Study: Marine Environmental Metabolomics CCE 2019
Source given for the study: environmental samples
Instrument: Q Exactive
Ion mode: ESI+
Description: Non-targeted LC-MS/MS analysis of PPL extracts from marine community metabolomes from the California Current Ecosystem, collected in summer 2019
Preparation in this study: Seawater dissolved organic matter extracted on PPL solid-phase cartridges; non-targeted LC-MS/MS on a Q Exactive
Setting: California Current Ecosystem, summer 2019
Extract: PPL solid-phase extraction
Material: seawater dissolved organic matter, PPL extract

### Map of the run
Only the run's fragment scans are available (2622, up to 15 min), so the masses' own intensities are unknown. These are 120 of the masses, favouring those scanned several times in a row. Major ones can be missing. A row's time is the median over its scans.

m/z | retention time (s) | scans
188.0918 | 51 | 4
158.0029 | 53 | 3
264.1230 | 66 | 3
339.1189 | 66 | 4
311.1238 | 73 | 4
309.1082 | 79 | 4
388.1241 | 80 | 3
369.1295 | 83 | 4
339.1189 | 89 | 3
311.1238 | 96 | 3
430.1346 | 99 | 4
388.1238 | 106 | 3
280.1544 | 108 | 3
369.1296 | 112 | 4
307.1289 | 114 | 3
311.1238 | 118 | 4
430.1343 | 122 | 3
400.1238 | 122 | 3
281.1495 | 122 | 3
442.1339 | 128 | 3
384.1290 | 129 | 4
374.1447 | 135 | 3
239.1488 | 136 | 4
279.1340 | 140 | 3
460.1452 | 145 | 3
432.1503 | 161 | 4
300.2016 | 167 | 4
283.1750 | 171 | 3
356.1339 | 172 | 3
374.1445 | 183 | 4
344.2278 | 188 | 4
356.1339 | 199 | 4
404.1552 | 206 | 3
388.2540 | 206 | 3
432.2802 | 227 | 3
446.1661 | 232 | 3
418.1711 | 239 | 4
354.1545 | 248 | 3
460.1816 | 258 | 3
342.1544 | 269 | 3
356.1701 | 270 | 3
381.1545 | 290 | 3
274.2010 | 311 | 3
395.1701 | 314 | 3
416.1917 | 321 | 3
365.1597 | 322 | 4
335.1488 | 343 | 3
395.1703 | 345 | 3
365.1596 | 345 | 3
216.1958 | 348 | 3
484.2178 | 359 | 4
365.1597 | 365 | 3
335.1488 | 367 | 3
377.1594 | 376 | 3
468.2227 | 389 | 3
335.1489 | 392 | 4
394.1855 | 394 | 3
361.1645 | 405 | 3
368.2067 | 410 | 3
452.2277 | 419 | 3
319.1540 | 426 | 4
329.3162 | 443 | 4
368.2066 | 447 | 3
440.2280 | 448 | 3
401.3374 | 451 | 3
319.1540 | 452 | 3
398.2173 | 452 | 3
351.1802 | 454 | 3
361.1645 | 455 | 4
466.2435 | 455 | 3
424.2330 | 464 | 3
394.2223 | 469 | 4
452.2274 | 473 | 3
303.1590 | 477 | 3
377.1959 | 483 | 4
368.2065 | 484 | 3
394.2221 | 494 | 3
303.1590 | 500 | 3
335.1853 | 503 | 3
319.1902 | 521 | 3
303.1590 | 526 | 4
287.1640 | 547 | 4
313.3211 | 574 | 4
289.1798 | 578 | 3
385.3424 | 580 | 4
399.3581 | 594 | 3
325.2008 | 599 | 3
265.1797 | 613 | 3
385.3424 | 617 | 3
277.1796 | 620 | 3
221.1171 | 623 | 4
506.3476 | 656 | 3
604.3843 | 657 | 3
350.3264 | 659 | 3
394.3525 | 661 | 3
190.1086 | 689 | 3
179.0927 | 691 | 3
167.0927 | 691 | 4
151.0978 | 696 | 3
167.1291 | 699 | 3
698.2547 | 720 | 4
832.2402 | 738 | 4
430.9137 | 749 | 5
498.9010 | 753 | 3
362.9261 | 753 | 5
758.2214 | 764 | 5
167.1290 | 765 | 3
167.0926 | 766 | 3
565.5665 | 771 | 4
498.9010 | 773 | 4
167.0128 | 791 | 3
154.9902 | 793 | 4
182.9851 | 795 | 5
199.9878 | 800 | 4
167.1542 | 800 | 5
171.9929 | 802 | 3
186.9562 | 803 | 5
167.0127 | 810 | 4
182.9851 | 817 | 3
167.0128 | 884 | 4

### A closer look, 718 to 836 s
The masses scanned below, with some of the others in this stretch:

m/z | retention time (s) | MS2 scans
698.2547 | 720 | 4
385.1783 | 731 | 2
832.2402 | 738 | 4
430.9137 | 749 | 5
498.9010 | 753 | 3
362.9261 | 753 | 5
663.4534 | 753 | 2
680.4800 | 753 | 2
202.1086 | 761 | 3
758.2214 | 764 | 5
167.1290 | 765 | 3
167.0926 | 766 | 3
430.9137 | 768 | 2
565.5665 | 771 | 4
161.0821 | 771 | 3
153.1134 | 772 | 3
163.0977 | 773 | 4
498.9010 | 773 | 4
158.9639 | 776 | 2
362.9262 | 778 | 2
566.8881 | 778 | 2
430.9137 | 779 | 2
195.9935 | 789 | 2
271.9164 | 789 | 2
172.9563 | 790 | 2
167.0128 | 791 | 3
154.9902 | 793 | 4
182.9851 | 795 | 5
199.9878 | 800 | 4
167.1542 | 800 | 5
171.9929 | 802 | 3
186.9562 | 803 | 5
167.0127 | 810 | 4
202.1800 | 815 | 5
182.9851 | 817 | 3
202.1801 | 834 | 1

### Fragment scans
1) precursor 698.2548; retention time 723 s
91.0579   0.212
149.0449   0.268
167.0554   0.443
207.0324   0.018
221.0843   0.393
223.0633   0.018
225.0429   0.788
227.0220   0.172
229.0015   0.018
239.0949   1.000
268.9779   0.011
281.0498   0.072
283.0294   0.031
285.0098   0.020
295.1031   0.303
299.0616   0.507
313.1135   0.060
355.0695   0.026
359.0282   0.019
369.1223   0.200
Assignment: Likely siloxane background ion. Estimated probability 0.95.

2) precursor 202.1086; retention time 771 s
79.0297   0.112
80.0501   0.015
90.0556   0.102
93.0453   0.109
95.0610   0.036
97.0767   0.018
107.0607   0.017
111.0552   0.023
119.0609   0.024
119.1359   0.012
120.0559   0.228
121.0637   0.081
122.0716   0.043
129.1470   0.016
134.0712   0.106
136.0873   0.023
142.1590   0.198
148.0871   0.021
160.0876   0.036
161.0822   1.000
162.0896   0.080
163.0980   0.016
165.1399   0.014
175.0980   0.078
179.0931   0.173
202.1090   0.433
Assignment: The ion is C10H12N5+. Estimated probability 0.99.
Assigned peaks: 79.0297 C4H3N2+; 93.0453 C5H5N2+; 120.0559 C6H6N3+ (C4H6N2 lost); 122.0716 C6H8N3+ (C4H4N2 lost); 134.0712 C7H8N3+ (C3H4N2 lost); 161.0822 C8H9N4+ (C2H3N lost); 175.0980 C9H11N4+ (HCN lost); 202.1090 C10H12N5+ (precursor)

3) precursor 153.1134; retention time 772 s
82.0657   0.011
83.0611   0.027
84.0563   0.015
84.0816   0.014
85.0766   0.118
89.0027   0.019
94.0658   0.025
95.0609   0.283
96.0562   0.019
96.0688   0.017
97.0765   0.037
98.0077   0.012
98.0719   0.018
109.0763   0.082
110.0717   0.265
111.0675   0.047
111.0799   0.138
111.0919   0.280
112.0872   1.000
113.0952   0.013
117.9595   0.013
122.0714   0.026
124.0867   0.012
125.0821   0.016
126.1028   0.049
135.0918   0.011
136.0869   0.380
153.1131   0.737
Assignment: The ion is C7H13N4+. Estimated probability 1.00.
Assigned peaks: 85.0766 C4H9N2+ (C3H4N2 lost); 95.0609 C5H7N2+ (C2H6N2 lost); 109.0763 C6H9N2+ (CH4N2 lost); 110.0717 C5H8N3+ (C2H5N lost); 111.0675 C4H7N4+ (C3H6 lost); 111.0919 C6H11N2+ (CH2N2 lost); 112.0872 C5H10N3+ (C2H3N lost); 126.1028 C6H12N3+ (HCN lost); 136.0869 C7H10N3+ (NH3 lost); 153.1131 C7H13N4+ (precursor)

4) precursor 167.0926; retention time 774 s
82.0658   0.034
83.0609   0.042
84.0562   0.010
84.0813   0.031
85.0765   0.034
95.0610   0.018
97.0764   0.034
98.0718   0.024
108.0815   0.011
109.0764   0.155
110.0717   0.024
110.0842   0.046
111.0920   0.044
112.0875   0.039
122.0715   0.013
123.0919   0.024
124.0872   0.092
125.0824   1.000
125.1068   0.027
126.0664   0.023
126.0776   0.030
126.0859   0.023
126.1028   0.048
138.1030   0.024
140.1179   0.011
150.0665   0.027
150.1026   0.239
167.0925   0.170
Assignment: Likely formula C7H10N4O ([M+H]+, ion C7H11N4O+). Estimated probability 0.93. Class: Organonitrogen compounds.
Assigned peaks: 83.0609 C4H7N2+ (C3H4N2O lost); 109.0764 C6H9N2+ (CH2N2O lost); 111.0920 C6H11N2+ (CN2O lost); 124.0872 C6H10N3+ (HNCO lost); 125.0824 C5H9N4+ (C2H2O lost); 167.0925 C7H11N4O+ (precursor)
Structure candidates for C7H10N4O [M+H]+, most likely first: CC(=O)Nc1nc(C)nc(C)n1 (in silico), p=0.06; CC(=O)Nc1nnc(C)c(C)n1 (in silico), p=0.05; N-[6-(methylamino)pyrimidin-4-yl]acetamide, CNc1cc(NC(C)=O)ncn1, p=0.04; none of these, p=0.85

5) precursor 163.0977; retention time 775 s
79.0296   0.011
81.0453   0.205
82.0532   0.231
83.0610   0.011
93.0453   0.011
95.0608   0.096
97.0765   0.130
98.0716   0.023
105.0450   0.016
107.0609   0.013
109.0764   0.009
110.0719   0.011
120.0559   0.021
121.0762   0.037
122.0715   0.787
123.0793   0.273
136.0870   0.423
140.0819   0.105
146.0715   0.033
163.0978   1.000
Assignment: The ion is C8H11N4+. Estimated probability 1.00.
Assigned peaks: 81.0453 C4H5N2+ (C4H6N2 lost); 95.0608 C5H7N2+ (C3H4N2 lost); 97.0765 C5H9N2+ (C3H2N2 lost); 121.0762 C7H9N2+ (CH2N2 lost); 122.0715 C6H8N3+ (C2H3N lost); 123.0793 C6H9N3+•; 136.0870 C7H10N3+ (HCN lost); 146.0715 C8H8N3+ (NH3 lost); 163.0978 C8H11N4+ (precursor)

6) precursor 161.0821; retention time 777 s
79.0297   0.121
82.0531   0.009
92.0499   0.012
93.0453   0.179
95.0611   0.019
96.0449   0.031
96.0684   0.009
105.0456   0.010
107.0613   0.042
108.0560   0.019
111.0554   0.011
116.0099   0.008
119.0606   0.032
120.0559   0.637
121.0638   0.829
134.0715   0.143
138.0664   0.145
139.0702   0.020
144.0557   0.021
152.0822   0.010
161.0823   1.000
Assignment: The ion is C8H9N4+. Estimated probability 1.00.
Assigned peaks: 79.0297 C4H3N2+ (C4H6N2 lost); 93.0453 C5H5N2+ (C3H4N2 lost); 107.0613 C6H7N2+ (C2H2N2 lost); 120.0559 C6H6N3+ (C2H3N lost); 121.0638 C6H7N3+•; 134.0715 C7H8N3+ (HCN lost); 161.0823 C8H9N4+ (precursor)

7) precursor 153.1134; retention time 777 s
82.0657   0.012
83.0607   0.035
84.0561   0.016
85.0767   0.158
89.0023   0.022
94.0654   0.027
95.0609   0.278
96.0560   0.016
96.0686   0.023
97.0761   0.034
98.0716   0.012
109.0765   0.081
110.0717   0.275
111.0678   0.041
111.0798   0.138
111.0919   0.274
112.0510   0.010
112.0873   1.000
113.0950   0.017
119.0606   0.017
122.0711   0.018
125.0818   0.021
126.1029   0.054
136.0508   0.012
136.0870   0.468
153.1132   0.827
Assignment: The ion is C7H13N4+. Estimated probability 1.00.
Assigned peaks: 85.0767 C4H9N2+ (C3H4N2 lost); 95.0609 C5H7N2+ (C2H6N2 lost); 109.0765 C6H9N2+ (CH4N2 lost); 110.0717 C5H8N3+ (C2H5N lost); 111.0678 C4H7N4+ (C3H6 lost); 111.0919 C6H11N2+ (CH2N2 lost); 112.0873 C5H10N3+ (C2H3N lost); 126.1029 C6H12N3+ (HCN lost); 136.0870 C7H10N3+ (NH3 lost); 153.1132 C7H13N4+ (precursor)

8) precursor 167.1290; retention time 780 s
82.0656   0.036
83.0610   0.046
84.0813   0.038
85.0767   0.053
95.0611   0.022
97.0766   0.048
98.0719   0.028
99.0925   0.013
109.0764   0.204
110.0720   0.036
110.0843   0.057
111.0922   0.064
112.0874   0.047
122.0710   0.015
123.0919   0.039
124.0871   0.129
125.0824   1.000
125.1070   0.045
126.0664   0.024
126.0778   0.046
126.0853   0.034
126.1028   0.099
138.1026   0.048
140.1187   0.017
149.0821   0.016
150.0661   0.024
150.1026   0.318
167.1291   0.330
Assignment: Likely formula C8H14N4 ([M+H]+, ion C8H15N4+). Estimated probability 0.89.
Assigned peaks: 83.0610 C4H7N2+ (C4H8N2 lost); 85.0767 C4H9N2+ (C4H6N2 lost); 97.0766 C5H9N2+ (C3H6N2 lost); 109.0764 C6H9N2+ (C2H6N2 lost); 111.0922 C6H11N2+ (C2H4N2 lost); 112.0874 C5H10N3+ (C3H5N lost); 124.0871 C6H10N3+ (C2H5N lost); 125.0824 C5H9N4+ (C3H6 lost); 125.1070 C7H13N2+ (CH2N2 lost); 126.1028 C6H12N3+ (C2H3N lost); 138.1026 C7H12N3+ (CH3N lost); 150.1026 C8H12N3+ (NH3 lost); 167.1291 C8H15N4+ (precursor)

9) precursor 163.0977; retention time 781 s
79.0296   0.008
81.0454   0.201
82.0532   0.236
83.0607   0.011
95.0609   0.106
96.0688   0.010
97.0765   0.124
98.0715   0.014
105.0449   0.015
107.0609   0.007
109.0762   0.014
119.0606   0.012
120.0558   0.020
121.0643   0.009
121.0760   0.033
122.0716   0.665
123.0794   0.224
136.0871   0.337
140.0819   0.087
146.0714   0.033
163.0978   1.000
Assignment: The ion is C8H11N4+. Estimated probability 1.00.
Assigned peaks: 81.0454 C4H5N2+ (C4H6N2 lost); 95.0609 C5H7N2+ (C3H4N2 lost); 97.0765 C5H9N2+ (C3H2N2 lost); 121.0760 C7H9N2+ (CH2N2 lost); 122.0716 C6H8N3+ (C2H3N lost); 123.0794 C6H9N3+•; 136.0871 C7H10N3+ (HCN lost); 146.0714 C8H8N3+ (NH3 lost); 163.0978 C8H11N4+ (precursor)

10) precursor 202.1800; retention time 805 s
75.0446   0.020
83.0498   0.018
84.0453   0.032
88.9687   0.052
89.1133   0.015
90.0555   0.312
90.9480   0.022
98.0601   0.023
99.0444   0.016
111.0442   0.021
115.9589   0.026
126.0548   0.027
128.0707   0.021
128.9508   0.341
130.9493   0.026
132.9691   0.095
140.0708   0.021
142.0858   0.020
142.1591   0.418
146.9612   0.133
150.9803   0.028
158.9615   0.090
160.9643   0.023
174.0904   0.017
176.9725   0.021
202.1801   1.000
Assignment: Likely formula C11H23NO2 ([M+H]+, ion C11H24NO2+). Estimated probability 0.97.
Assigned peaks: 75.0446 C3H7O2+; 83.0498 C5H7O+; 84.0453 C4H6NO+; 90.0555 C3H8NO2+; 98.0601 C5H8NO+; 142.1591 C9H20N+ (C2H4O2 lost); 202.1801 C11H24NO2+ (precursor)
Structure candidates for C11H23NO2 [M+H]+, most likely first: CCCCCC(CC)NC(C)C(=O)O, p=0.19; 3-(octylamino)propanoic acid, CCCCCCCCNCCC(=O)O, p=0.04; none of these, p=0.77

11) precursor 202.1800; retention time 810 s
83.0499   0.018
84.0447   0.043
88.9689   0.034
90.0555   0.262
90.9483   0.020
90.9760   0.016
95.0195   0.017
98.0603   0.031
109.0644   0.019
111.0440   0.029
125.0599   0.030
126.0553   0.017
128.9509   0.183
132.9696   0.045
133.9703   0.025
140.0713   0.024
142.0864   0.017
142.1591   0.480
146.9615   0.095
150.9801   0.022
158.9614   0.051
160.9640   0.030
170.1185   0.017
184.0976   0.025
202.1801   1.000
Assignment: Likely formula C11H23NO2 ([M+H]+, ion C11H24NO2+). Estimated probability 0.97. Class: Carboxylic acids and derivatives.
Assigned peaks: 84.0447 C4H6NO+; 90.0555 C3H8NO2+; 98.0603 C5H8NO+; 142.1591 C9H20N+ (C2H4O2 lost); 202.1801 C11H24NO2+ (precursor)
Structure candidates for C11H23NO2 [M+H]+, most likely first: CCCCCC(CC)NC(C)C(=O)O, p=0.19; 3-(octylamino)propanoic acid, CCCCCCCCNCCC(=O)O, p=0.04; none of these, p=0.77

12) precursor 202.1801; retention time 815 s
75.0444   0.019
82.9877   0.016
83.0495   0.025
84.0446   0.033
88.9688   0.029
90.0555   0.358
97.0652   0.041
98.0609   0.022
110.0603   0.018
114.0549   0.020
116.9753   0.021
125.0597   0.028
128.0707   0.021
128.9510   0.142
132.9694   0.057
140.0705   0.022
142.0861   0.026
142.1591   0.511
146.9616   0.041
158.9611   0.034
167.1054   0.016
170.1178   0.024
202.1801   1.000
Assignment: Likely formula C11H23NO2 ([M+H]+, ion C11H24NO2+). Estimated probability 0.94. Class: Carboxylic acids and derivatives.
Assigned peaks: 83.0495 C5H7O+; 84.0446 C4H6NO+; 90.0555 C3H8NO2+; 97.0652 C6H9O+; 98.0609 C5H8NO+; 142.1591 C9H20N+ (C2H4O2 lost); 202.1801 C11H24NO2+ (precursor)

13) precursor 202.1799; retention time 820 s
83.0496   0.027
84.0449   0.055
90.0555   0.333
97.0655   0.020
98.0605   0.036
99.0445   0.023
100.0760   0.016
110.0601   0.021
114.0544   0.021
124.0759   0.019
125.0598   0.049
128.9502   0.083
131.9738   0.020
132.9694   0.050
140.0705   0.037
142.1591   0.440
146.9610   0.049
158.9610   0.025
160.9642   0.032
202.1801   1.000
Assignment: Likely formula C11H23NO2 ([M+H]+, ion C11H24NO2+). Estimated probability 0.94.
Assigned peaks: 83.0496 C5H7O+; 84.0449 C4H6NO+; 90.0555 C3H8NO2+; 97.0655 C6H9O+; 98.0605 C5H8NO+; 99.0445 C5H7O2+; 142.1591 C9H20N+ (C2H4O2 lost); 202.1801 C11H24NO2+ (precursor)

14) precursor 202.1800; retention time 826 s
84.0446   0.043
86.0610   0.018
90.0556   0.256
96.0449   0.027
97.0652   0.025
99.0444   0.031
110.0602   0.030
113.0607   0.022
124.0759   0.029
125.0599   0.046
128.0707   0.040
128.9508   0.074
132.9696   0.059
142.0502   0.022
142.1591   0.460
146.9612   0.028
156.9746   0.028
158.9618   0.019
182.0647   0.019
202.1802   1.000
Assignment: Likely formula C11H23NO2 ([M+H]+, ion C11H24NO2+). Estimated probability 0.94. Class: Carboxylic acids and derivatives.
Assigned peaks: 84.0446 C4H6NO+; 86.0610 C4H8NO+; 90.0556 C3H8NO2+; 97.0652 C6H9O+; 99.0444 C5H7O2+; 142.1591 C9H20N+ (C2H4O2 lost); 202.1802 C11H24NO2+ (precursor)

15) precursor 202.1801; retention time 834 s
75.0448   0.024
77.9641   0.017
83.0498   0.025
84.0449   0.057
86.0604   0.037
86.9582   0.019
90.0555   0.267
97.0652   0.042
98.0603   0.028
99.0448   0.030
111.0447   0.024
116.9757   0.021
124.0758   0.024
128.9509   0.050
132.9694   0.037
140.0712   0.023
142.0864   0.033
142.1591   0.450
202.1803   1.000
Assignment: Likely formula C11H23NO2 ([M+H]+, ion C11H24NO2+). Estimated probability 0.95.
Assigned peaks: 75.0448 C3H7O2+; 83.0498 C5H7O+; 84.0449 C4H6NO+; 86.0604 C4H8NO+; 90.0555 C3H8NO2+; 97.0652 C6H9O+; 98.0603 C5H8NO+; 99.0448 C5H7O2+; 142.1591 C9H20N+ (C2H4O2 lost); 202.1803 C11H24NO2+ (precursor)

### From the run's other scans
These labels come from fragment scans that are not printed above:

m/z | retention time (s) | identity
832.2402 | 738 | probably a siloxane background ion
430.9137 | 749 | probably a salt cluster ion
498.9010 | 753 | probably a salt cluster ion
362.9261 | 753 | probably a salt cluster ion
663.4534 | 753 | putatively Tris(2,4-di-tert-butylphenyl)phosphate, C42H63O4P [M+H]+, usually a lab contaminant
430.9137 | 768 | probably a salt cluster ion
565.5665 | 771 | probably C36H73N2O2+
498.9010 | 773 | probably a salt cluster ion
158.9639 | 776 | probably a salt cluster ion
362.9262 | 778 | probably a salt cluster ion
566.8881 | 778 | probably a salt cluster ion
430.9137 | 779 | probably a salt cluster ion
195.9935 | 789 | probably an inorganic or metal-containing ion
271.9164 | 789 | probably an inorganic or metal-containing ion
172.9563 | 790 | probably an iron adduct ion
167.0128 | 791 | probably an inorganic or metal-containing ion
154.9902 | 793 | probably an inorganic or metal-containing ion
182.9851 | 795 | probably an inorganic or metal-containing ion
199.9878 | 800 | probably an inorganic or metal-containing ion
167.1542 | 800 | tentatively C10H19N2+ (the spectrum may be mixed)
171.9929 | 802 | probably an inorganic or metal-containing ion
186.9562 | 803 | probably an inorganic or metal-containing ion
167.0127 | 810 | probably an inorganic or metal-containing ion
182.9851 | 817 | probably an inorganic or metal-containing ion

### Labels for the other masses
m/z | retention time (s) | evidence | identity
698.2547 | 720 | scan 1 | probably a siloxane background ion
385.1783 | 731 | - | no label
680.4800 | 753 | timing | probably [M+NH4]+ of the molecule that gives 663.4534 (putatively Tris(2,4-di-tert-butylphenyl)phosphate), usually a lab contaminant
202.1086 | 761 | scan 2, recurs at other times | C10H12N5+ (perhaps background, or a peak's tail)
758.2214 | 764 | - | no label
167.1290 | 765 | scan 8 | probably C8H14N4 [M+H]+
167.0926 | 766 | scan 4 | probably C7H10N4O [M+H]+
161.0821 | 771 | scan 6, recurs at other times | C8H9N4+ (perhaps background, or a peak's tail)
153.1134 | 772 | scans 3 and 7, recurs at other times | C7H13N4+ (perhaps background, or a peak's tail)
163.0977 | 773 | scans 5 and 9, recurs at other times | C8H11N4+ (perhaps background, or a peak's tail)
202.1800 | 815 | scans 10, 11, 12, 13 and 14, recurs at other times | probably C11H23NO2 [M+H]+ (perhaps background, or a peak's tail)
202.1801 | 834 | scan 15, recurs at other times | probably C11H23NO2 [M+H]+ (perhaps background, or a peak's tail)

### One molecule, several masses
- At 753 s, 2 masses probably come from one molecule, putatively Tris(2,4-di-tert-butylphenyl)phosphate (C42H63O4P), usually a lab contaminant: 663.4534 [M+H]+ and 680.4800 [M+NH4]+.